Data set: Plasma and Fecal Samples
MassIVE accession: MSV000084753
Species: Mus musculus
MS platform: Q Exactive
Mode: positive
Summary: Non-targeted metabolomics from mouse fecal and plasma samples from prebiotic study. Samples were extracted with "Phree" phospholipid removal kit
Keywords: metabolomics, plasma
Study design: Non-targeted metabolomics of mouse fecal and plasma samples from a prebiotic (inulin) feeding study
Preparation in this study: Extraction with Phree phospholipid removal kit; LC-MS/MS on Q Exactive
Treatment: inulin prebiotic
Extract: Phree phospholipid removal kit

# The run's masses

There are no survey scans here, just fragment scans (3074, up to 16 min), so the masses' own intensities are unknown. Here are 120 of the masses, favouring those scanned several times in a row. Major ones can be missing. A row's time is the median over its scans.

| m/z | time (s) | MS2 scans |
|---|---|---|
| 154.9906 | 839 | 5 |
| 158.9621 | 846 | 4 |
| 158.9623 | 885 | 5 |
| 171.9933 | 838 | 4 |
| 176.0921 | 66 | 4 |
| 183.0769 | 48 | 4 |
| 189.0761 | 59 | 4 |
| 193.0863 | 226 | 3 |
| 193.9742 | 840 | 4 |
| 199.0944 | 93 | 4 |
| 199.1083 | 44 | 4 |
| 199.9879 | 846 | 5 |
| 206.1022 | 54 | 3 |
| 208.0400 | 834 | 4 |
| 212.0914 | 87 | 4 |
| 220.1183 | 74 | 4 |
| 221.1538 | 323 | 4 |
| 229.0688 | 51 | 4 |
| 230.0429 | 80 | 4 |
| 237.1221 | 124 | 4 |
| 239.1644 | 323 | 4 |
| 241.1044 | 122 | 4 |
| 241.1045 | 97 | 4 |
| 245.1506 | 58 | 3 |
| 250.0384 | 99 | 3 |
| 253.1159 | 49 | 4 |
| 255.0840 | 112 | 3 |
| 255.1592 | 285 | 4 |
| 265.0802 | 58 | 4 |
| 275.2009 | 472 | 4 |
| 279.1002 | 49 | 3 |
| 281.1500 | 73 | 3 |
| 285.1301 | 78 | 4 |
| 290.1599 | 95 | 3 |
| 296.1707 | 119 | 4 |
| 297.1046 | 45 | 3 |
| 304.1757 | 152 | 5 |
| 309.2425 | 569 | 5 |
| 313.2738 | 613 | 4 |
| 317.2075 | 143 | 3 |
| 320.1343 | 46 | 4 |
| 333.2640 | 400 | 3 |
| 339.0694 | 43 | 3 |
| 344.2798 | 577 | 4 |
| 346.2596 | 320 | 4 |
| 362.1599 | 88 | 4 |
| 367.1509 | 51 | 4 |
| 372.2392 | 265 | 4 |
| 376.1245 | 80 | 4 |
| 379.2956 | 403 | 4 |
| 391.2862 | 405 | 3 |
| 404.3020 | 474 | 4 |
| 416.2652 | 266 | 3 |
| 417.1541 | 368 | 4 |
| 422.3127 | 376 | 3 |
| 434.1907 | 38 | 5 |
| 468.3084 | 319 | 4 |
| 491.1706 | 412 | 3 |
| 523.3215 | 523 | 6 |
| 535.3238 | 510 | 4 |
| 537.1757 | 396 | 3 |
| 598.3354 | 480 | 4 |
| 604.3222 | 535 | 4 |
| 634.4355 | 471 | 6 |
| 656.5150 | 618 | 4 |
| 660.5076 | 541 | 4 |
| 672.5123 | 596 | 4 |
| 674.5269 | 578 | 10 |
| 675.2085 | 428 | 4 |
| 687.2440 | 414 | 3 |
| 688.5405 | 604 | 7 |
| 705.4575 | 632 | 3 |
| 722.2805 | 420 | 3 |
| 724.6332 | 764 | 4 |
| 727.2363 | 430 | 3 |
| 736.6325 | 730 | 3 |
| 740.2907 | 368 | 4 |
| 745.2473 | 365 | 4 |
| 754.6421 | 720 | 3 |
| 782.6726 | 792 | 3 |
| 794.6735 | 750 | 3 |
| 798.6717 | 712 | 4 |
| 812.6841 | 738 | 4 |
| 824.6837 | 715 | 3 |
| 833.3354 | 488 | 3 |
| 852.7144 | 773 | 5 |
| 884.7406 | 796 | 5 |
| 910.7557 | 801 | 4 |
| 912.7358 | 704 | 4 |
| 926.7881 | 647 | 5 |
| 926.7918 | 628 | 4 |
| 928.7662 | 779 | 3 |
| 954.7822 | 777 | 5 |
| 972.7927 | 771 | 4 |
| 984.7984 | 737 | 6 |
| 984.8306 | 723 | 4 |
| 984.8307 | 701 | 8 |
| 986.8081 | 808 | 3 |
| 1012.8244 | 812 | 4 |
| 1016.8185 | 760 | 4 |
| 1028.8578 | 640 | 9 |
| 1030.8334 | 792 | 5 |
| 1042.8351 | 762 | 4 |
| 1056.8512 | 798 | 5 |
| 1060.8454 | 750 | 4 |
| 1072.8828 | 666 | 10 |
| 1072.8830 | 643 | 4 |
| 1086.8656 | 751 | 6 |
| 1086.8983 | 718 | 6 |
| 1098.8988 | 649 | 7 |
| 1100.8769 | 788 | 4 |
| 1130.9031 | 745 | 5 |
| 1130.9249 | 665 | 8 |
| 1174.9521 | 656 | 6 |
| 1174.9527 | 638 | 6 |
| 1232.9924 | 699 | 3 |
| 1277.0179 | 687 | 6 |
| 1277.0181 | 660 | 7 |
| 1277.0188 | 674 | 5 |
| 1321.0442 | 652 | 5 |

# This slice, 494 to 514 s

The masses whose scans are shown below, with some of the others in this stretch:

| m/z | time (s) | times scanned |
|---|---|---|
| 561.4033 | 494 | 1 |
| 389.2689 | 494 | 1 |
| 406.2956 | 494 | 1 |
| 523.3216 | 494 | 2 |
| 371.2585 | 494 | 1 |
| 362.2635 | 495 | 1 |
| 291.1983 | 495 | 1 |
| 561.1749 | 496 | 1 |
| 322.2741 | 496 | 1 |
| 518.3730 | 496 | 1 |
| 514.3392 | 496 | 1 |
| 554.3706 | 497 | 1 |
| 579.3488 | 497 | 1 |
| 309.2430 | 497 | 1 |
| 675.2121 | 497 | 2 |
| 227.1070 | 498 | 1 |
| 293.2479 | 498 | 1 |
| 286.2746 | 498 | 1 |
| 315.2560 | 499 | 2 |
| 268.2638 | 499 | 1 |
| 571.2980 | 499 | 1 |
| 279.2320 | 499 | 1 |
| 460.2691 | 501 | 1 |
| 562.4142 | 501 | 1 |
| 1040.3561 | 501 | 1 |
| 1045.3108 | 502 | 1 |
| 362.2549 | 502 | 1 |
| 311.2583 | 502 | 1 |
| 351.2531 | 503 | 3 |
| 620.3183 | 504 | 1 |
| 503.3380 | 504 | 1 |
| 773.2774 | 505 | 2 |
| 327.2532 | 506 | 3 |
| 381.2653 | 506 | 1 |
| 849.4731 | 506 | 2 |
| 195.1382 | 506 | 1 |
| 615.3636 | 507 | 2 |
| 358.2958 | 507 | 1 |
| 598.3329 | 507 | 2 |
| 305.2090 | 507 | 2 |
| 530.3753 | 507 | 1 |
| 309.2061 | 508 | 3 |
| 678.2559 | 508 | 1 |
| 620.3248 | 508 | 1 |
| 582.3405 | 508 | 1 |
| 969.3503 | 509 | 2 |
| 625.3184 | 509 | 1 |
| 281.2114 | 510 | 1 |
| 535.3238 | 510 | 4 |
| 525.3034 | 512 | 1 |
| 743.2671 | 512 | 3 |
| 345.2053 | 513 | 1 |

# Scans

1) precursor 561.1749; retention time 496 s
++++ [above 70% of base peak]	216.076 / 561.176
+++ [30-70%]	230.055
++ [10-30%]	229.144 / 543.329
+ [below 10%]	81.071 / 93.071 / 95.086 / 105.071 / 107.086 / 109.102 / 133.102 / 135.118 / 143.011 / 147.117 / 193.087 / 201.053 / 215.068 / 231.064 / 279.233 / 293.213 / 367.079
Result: Ranked ion formulas (unconfirmed): C24H34O13P+, score 0.09. By mass alone: 147.117 C11H15+, 81.071 C6H9+.

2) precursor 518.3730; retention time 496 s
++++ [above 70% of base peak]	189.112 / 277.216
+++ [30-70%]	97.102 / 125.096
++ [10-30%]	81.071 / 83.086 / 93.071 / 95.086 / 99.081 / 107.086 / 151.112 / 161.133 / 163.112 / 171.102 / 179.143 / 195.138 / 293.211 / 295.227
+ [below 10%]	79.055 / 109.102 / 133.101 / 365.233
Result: By mass alone: 171.102 C9H15O3+, 161.133 C12H17+, 133.101 C10H13+, 125.096 C8H13O+, 109.102 C8H13+, 107.086 C8H11+, 99.081 C6H11O+, 97.102 C7H13+, 95.086 C7H11+, 93.071 C7H9+, 83.086 C6H11+, 81.071 C6H9+, 79.055 C6H7+.

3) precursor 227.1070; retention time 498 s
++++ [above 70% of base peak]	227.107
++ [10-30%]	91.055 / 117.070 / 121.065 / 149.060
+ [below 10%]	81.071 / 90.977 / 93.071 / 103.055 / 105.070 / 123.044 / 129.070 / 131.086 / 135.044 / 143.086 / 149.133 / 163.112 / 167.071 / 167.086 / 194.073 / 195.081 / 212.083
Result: The ion is C15H15O2+. (p = 1.00).
Peak formulas, by exact mass:
- 81.071: C6H9+
- 91.055: C7H7+
- 93.071: C7H9+
- 103.055: C8H7+
- 105.070: C8H9+
- 117.070: C9H9+
- 121.065: C8H9O+
- 123.044: C7H7O2+
- 129.070: C10H9+ (C5H6O2 lost)
- 131.086: C10H11+ (C5H4O2 lost)
- 135.044: C8H7O2+ (C7H8 lost)
- 143.086: C11H11+ (C4H4O2 lost)
- 149.060: C9H9O2+ (C6H6 lost)
- 167.086: C13H11+ (C2H4O2 lost)
- 194.073: C14H10O+•
- 195.081: C14H11O+ (CH4O lost)
- 212.083: C14H12O2+•
- 227.107: C15H15O2+ precursor

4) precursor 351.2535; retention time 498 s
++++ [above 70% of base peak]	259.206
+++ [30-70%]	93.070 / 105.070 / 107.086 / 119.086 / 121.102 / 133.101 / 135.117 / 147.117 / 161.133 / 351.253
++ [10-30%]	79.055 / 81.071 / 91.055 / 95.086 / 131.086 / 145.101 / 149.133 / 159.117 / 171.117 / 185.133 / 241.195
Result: Ion C21H35O4+, likely [M+H]+ of C21H34O4; structure open. (p = 0.93).
Peak formulas, by exact mass:
- 79.055: C6H7+
- 81.071: C6H9+
- 91.055: C7H7+
- 93.070: C7H9+
- 95.086: C7H11+
- 105.070: C8H9+
- 107.086: C8H11+
- 119.086: C9H11+
- 121.102: C9H13+
- 131.086: C10H11+
- 133.101: C10H13+
- 135.117: C10H15+
- 145.101: C11H13+
- 147.117: C11H15+
- 149.133: C11H17+
- 159.117: C12H15+
- 161.133: C12H17+
- 171.117: C13H15+
- 185.133: C14H17+
- 241.195: C18H25+
- 259.206: C18H27O+ (C3H8O3 lost)
- 351.253: C21H35O4+ precursor

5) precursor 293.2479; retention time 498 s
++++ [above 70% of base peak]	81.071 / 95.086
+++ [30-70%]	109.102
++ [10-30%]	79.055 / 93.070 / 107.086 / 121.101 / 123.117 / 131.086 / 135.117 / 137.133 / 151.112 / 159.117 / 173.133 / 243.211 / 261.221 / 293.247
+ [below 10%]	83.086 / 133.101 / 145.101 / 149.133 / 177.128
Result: Ion C19H33O2+, likely [M+H]+ of C19H32O2; structure open. (p = 0.93). Likely class: Fatty Acyls.
Peak formulas, by exact mass:
- 79.055: C6H7+
- 81.071: C6H9+
- 83.086: C6H11+
- 93.070: C7H9+
- 95.086: C7H11+
- 107.086: C8H11+
- 109.102: C8H13+
- 121.101: C9H13+
- 123.117: C9H15+
- 131.086: C10H11+
- 133.101: C10H13+
- 135.117: C10H15+
- 137.133: C10H17+
- 145.101: C11H13+
- 149.133: C11H17+
- 151.112: C10H15O+
- 159.117: C12H15+
- 177.128: C12H17O+
- 243.211: C18H27+
- 261.221: C18H29O+ (CH4O lost)
- 293.247: C19H33O2+ precursor

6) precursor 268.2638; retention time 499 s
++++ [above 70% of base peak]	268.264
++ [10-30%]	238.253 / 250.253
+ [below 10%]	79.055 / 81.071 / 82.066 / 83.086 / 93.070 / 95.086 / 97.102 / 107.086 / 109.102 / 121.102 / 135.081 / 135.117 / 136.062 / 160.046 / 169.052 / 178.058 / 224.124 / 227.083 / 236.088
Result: The ion is C17H34NO+. (p = 1.00).
Peak formulas, by exact mass:
- 79.055: C6H7+
- 81.071: C6H9+
- 82.066: C5H8N+
- 83.086: C6H11+
- 93.070: C7H9+
- 95.086: C7H11+
- 97.102: C7H13+
- 107.086: C8H11+
- 109.102: C8H13+
- 121.102: C9H13+
- 135.117: C10H15+
- 238.253: C16H32N+ (CH2O lost)
- 250.253: C17H32N+ (H2O lost)
- 268.264: C17H34NO+ precursor

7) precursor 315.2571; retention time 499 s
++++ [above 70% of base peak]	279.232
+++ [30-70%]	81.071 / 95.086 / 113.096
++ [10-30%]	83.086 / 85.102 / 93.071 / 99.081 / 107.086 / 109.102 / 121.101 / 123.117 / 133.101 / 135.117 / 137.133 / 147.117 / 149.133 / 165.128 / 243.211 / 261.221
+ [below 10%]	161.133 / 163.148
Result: By mass alone: 137.133 C10H17+, 123.117 C9H15+, 113.096 C7H13O+, 109.102 C8H13+, 107.086 C8H11+, 99.081 C6H11O+, 95.086 C7H11+, 93.071 C7H9+, 85.102 C6H13+, 83.086 C6H11+, 81.071 C6H9+.

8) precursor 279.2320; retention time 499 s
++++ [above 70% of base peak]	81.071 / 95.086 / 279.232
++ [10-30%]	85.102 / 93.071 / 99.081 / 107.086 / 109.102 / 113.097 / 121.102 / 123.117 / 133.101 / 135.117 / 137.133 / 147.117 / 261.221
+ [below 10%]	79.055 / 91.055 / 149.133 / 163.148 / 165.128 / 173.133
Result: The ion is C18H31O2+. (p = 1.00). Likely class: Fatty Acyls.
Peak formulas, by exact mass:
- 79.055: C6H7+
- 81.071: C6H9+
- 85.102: C6H13+
- 91.055: C7H7+
- 93.071: C7H9+
- 95.086: C7H11+
- 99.081: C6H11O+
- 107.086: C8H11+
- 109.102: C8H13+
- 113.097: C7H13O+
- 121.102: C9H13+
- 123.117: C9H15+
- 133.101: C10H13+
- 135.117: C10H15+
- 137.133: C10H17+
- 147.117: C11H15+
- 149.133: C11H17+
- 163.148: C12H19+
- 165.128: C11H17O+
- 261.221: C18H29O+ (H2O lost)
- 279.232: C18H31O2+ precursor

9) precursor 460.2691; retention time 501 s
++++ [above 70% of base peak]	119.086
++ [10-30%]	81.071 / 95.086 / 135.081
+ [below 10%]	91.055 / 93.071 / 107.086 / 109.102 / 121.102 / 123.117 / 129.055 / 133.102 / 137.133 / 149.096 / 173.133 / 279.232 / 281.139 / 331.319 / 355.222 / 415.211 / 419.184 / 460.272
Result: Ion formula probably C26H38NO6+. (p = 0.52).
Peak formulas, by exact mass:
- 81.071: C6H9+
- 95.086: C7H11+
- 107.086: C8H11+
- 109.102: C8H13+
- 119.086: C9H11+
- 123.117: C9H15+
- 135.081: C9H11O+
- 279.232: C18H31O2+
- 415.211: C24H31O6+ (C2H7N lost)
- 460.272: C26H38NO6+ precursor

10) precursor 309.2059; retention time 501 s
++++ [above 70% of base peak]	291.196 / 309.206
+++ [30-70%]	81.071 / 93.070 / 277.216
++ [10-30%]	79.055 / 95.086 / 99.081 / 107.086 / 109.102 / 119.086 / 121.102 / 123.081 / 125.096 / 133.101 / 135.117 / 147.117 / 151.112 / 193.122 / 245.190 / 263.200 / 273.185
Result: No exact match. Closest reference: FA 18:2;O3 ([M+H-2H2O]+ 293.2111), shifted by +15.9949 (+O). Ion formula C18H29O4+. Most simply an extra oxygen (hydroxylated or oxidized form), position undetermined. Treat the relationship as a lead only.
Peak formulas, by exact mass:
- 79.055: C6H7+
- 81.071: C6H9+
- 93.070: C7H9+
- 95.086: C7H11+
- 99.081: C6H11O+
- 107.086: C8H11+
- 109.102: C8H13+
- 119.086: C9H11+
- 121.102: C9H13+
- 123.081: C8H11O+
- 125.096: C8H13O+
- 133.101: C10H13+
- 135.117: C10H15+
- 147.117: C11H15+
- 151.112: C10H15O+
- 245.190: C17H25O+ (CH2O2 + H2O lost)
- 263.200: C17H27O2+ (CH2O2 lost)
- 273.185: C18H25O2+ (2 H2O lost)
- 291.196: C18H27O3+ (H2O lost)
- 309.206: C18H29O4+ precursor

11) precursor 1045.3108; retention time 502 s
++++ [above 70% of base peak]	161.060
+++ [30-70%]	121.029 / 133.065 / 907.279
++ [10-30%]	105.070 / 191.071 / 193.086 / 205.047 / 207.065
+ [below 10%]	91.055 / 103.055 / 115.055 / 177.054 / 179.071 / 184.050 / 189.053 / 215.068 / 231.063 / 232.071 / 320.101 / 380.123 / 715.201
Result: By mass alone: 115.055 C9H7+, 105.070 C8H9+.

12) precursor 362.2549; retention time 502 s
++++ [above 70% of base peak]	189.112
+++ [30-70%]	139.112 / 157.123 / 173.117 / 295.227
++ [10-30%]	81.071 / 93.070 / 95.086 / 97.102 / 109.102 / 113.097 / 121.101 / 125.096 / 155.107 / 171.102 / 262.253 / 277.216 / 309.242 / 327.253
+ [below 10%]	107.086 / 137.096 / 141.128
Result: Ion C18H36NO6+, likely [M+NH4]+ of C18H32O6; structure open. A better scan would help confirm this. (p = 0.84).
Peak formulas, by exact mass:
- 81.071: C6H9+
- 93.070: C7H9+
- 95.086: C7H11+
- 97.102: C7H13+
- 107.086: C8H11+
- 109.102: C8H13+
- 113.097: C7H13O+
- 121.101: C9H13+
- 125.096: C8H13O+
- 137.096: C9H13O+
- 139.112: C9H15O+
- 141.128: C9H17O+
- 155.107: C9H15O2+
- 157.123: C9H17O2+
- 171.102: C9H15O3+
- 173.117: C9H17O3+
- 189.112: C9H17O4+

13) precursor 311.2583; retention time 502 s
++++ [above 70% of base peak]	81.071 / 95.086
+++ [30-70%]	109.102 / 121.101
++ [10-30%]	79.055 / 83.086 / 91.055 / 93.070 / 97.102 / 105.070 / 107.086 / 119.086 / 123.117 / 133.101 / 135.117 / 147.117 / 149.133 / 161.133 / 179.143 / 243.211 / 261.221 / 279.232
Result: The ion is C19H35O3+. (p = 1.00).
Peak formulas, by exact mass:
- 79.055: C6H7+
- 81.071: C6H9+
- 83.086: C6H11+
- 91.055: C7H7+
- 93.070: C7H9+
- 95.086: C7H11+
- 97.102: C7H13+
- 105.070: C8H9+
- 107.086: C8H11+
- 109.102: C8H13+
- 119.086: C9H11+
- 121.101: C9H13+
- 123.117: C9H15+
- 133.101: C10H13+
- 135.117: C10H15+
- 147.117: C11H15+
- 149.133: C11H17+
- 161.133: C12H17+
- 179.143: C12H19O+
- 243.211: C18H27+
- 261.221: C18H29O+
- 279.232: C18H31O2+ (CH4O lost)

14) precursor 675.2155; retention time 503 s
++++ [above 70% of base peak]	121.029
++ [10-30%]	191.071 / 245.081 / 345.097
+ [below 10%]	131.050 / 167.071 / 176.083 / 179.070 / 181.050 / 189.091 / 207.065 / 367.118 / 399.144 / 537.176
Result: Ranked ion formulas (unconfirmed): C29H39O18+, score 0.62. If right, neutral C29H38O18, [M+H]+. If C29H39O18+: peaks explained: 399.144 C22H23O7+, 367.118 C21H19O6+, 345.097 C18H17O7+, 245.081 C14H13O4+, 191.071 C11H11O3+, 189.091 C12H13O2+, 181.050 C9H9O4+, 121.029 C7H5O2+.

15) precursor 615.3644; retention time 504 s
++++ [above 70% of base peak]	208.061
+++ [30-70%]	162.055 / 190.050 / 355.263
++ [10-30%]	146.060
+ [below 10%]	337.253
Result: Ion formula probably C34H51N2O8+. (p = 0.65). Likely class: Steroids and steroid derivatives.
Peak formulas, by exact mass:
- 146.060: C9H8NO+
- 162.055: C9H8NO2+
- 190.050: C10H8NO3+
- 208.061: C10H10NO4+
- 355.263: C24H35O2+

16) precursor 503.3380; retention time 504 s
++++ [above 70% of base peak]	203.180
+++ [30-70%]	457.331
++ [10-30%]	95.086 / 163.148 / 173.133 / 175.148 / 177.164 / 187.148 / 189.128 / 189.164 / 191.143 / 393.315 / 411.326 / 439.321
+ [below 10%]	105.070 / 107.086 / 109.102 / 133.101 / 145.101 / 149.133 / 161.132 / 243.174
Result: Tentatively Medicagenic acid, CC1(C)CCC2(C(=O)O)CCC3(C)C(=CCC4C5(C)CC(O)C(O)C(C)(C(=O)O)C5CCC43C)C2C1 (C30H46O6, [M+H]+). (p = 0.60).
Peak formulas, by exact mass:
- 95.086: C7H11+
- 105.070: C8H9+
- 107.086: C8H11+
- 109.102: C8H13+
- 133.101: C10H13+
- 145.101: C11H13+
- 149.133: C11H17+
- 161.132: C12H17+
- 163.148: C12H19+
- 173.133: C13H17+
- 175.148: C13H19+
- 177.164: C13H21+
- 187.148: C14H19+
- 189.128: C13H17O+
- 189.164: C14H21+
- 191.143: C13H19O+
- 203.180: C15H23+
- 243.174: C17H23O+
- 393.315: C28H41O+
- 411.326: C28H43O2+ (C2H4O4 lost)
- 439.321: C29H43O3+ (CH2O2 + H2O lost)
- 457.331: C29H45O4+ (CH2O2 lost)
Structure candidates for C30H46O6 [M+H]+, most likely first:
- 60% Medicagenic acid, CC1(C)CCC2(C(=O)O)CCC3(C)C(=CCC4C5(C)CC(O)C(O)C(C)(C(=O)O)C5CCC43C)C2C1
- 40% other

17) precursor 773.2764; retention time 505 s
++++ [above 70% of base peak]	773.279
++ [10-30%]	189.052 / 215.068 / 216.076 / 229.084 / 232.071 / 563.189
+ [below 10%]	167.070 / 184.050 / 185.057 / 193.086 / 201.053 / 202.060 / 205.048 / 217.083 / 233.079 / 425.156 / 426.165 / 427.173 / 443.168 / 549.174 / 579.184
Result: Ion C40H46NaO14+, likely [M+Na]+ of C40H46O14; structure open. (p = 0.91).
Peak formulas, by exact mass:
- 167.070: C9H11O3+
- 184.050: C10H9NaO2+•
- 185.057: C10H10NaO2+
- 189.052: C9H10NaO3+
- 193.086: C11H13O3+
- 201.053: C10H10NaO3+
- 205.048: C9H10NaO4+
- 215.068: C11H12NaO3+
- 216.076: C11H13NaO3+•
- 217.083: C11H14NaO3+
- 229.084: C12H14NaO3+
- 232.071: C11H13NaO4+•
- 233.079: C11H14NaO4+
- 426.165: C22H27NaO7+•
- 427.173: C22H28NaO7+
- 443.168: C22H28NaO8+
- 549.174: C28H30NaO10+
- 563.189: C29H32NaO10+
- 579.184: C29H32NaO11+
- 773.279: C40H46NaO14+ precursor

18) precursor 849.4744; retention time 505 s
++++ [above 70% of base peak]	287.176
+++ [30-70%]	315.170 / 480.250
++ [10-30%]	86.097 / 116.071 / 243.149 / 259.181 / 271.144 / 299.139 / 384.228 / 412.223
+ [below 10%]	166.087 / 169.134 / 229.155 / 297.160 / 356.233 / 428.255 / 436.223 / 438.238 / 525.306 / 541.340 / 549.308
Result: Ion formula probably C45H65N6O10+. (p = 0.52).
Peak formulas, by exact mass:
- 86.097: C5H12N+
- 116.071: C5H10NO2+
- 166.087: C9H12NO2+
- 169.134: C9H17N2O+
- 229.155: C11H21N2O3+
- 243.149: C15H19N2O+
- 259.181: C16H23N2O+
- 271.144: C16H19N2O2+
- 287.176: C17H23N2O2+
- 297.160: C18H21N2O2+
- 299.139: C17H19N2O3+
- 315.170: C18H23N2O3+
- 356.233: C21H30N3O2+
- 412.223: C23H30N3O4+
- 428.255: C24H34N3O4+
- 436.223: C25H30N3O4+
- 480.250: C27H34N3O5+

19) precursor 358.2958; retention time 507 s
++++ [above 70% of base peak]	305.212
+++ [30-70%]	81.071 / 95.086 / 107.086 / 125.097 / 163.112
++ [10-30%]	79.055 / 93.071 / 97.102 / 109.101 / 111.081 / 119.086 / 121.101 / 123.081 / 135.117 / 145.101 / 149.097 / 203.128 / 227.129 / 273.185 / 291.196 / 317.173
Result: By mass alone: 149.097 C10H13O+, 145.101 C11H13+, 135.117 C10H15+, 125.097 C8H13O+, 123.081 C8H11O+, 121.101 C9H13+, 119.086 C9H11+, 111.081 C7H11O+, 109.101 C8H13+, 107.086 C8H11+, 97.102 C7H13+, 95.086 C7H11+, 93.071 C7H9+, 81.071 C6H9+, 79.055 C6H7+.

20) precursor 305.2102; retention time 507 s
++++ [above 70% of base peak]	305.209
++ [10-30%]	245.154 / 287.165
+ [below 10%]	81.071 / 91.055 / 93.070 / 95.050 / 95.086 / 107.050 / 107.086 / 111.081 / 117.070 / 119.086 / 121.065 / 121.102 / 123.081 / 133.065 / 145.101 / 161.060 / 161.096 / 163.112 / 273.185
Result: Precursor loses CH4O to 273.185. By mass alone: 163.112 C11H15O+, 145.101 C11H13+, 123.081 C8H11O+, 121.102 C9H13+, 121.065 C8H9O+, 119.086 C9H11+, 117.070 C9H9+, 111.081 C7H11O+, 107.086 C8H11+, 107.050 C7H7O+, 95.086 C7H11+, 95.050 C6H7O+, 93.070 C7H9+, 91.055 C7H7+, 81.071 C6H9+.

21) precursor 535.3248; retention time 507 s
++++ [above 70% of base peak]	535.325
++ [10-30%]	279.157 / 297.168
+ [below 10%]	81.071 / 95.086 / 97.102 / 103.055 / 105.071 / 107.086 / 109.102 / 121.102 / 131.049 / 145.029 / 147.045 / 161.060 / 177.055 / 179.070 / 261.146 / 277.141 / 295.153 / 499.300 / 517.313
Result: Ranked ion formulas (unconfirmed): C28H48NaO8+, score 0.40; C25H47N2O10+, score 0.19. Precursor loses H2O to 517.313. By mass alone: 121.102 C9H13+, 109.102 C8H13+, 107.086 C8H11+, 105.071 C8H9+, 103.055 C8H7+, 97.102 C7H13+, 95.086 C7H11+, 81.071 C6H9+.

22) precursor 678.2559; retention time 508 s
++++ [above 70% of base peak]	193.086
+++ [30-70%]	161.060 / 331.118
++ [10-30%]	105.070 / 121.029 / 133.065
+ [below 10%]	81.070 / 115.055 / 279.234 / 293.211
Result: Ranked ion formulas (unconfirmed): C36H40NO12+, score 0.46. By mass alone: 105.070 C8H9+.

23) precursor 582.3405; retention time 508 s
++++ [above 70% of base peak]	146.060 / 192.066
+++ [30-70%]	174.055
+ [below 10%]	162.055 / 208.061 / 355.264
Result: Ion C34H48NO7+, likely [M+H]+ of C34H47NO7; structure open. (p = 0.96). Likely class: Steroids and steroid derivatives.
Peak formulas, by exact mass:
- 146.060: C9H8NO+
- 174.055: C10H8NO2+
- 192.066: C10H10NO3+
- 355.264: C24H35O2+
Structure candidates for C34H47NO7 [M+H]+, most likely first:
- 17% CC(CCC(=O)O)C1CCC2C3C(O)CC4CC(OC(=O)CC5C(=O)Nc6ccccc65)CCC4(C)C3CC(O)C12C (in silico)
- 83% other

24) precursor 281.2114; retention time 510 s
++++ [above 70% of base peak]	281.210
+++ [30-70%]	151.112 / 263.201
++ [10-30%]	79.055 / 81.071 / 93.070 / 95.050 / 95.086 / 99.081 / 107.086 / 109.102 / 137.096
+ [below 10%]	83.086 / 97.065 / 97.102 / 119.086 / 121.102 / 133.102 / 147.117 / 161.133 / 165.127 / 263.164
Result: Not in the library, but it fragments like 8-[3-oxo-2-[(E)-pent-2-enyl]cyclopenten-1-yl]octanoic acid (CCC=CCC1=C(CCCCCCCC(=O)O)CCC1=O) offset by -12.0000 = -C. Formula C17H28O3, [M+H]+. The scaffold is a hypothesis.
Peak formulas, by exact mass:
- 79.055: C6H7+
- 81.071: C6H9+
- 83.086: C6H11+
- 93.070: C7H9+
- 95.050: C6H7O+
- 95.086: C7H11+
- 97.065: C6H9O+
- 97.102: C7H13+
- 107.086: C8H11+
- 109.102: C8H13+
- 119.086: C9H11+
- 121.102: C9H13+
- 133.102: C10H13+
- 137.096: C9H13O+
- 147.117: C11H15+
- 151.112: C10H15O+
- 161.133: C12H17+
- 165.127: C11H17O+
- 263.201: C17H27O2+ (H2O lost)
- 281.210: C17H29O3+ precursor

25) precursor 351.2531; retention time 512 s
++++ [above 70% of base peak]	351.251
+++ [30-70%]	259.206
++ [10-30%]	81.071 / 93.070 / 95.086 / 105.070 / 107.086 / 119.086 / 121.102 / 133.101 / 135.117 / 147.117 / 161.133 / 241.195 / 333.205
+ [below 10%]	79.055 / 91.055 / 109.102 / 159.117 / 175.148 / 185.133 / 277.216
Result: By mass alone: 161.133 C12H17+, 159.117 C12H15+, 147.117 C11H15+, 135.117 C10H15+, 133.101 C10H13+, 121.102 C9H13+, 119.086 C9H11+, 109.102 C8H13+, 107.086 C8H11+, 105.070 C8H9+, 95.086 C7H11+, 93.070 C7H9+, 91.055 C7H7+, 81.071 C6H9+, 79.055 C6H7+.

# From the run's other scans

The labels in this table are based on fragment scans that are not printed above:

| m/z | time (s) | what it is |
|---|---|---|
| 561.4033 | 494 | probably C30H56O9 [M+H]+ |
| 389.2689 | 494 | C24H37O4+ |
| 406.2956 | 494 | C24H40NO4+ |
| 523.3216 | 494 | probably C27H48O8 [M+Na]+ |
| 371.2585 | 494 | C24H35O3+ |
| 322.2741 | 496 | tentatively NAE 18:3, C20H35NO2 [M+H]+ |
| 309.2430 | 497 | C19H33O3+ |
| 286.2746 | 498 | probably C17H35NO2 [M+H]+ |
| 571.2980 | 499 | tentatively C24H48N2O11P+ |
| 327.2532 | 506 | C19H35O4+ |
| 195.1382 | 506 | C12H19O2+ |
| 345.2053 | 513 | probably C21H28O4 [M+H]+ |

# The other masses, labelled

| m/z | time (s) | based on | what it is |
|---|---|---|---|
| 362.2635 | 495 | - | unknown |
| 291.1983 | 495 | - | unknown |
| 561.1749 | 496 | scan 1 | unknown |
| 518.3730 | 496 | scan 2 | unknown |
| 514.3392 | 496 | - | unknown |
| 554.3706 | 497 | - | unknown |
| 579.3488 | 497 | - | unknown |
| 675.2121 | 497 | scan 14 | unknown |
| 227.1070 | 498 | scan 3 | C15H15O2+ |
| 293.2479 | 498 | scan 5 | probably C19H32O2 [M+H]+ |
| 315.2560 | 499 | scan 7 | unknown |
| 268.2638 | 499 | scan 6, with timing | probably [M+H-H2O]+ of the molecule that gives 286.2746 (C17H35NO2) |
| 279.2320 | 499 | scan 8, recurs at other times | C18H31O2+ (perhaps background, or a peak's tail) |
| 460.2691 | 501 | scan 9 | tentatively C26H38NO6+ |
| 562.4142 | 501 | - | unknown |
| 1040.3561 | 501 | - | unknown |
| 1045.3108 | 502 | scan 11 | unknown |
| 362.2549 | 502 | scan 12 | probably C18H32O6 [M+NH4]+ |
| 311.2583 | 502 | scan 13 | C19H35O3+ |
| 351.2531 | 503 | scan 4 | probably C21H34O4 [M+H]+ |
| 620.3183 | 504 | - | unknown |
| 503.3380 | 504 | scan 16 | tentatively Medicagenic acid, C30H46O6 [M+H]+ |
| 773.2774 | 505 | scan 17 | probably C40H46O14 [M+Na]+ |
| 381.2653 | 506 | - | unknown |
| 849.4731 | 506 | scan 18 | tentatively C45H65N6O10+ |
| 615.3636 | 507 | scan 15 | tentatively C34H51N2O8+ |
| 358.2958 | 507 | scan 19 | unknown |
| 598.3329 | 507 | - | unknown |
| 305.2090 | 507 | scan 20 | unknown |
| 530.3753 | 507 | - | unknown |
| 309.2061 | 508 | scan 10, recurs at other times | C18H29O4+ (perhaps background, or a peak's tail) |
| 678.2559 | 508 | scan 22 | unknown |
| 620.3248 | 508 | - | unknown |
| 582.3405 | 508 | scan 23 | probably C34H47NO7 [M+H]+ |
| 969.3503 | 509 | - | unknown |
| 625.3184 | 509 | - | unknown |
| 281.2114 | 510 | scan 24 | probably C17H28O3 [M+H]+ |
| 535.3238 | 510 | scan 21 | unknown |
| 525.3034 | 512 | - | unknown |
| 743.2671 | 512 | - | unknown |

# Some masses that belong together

- At 498 s, 2 masses probably come from one molecule, C17H35NO2: 286.2746 [M+H]+ and 268.2638 [M+H-H2O]+.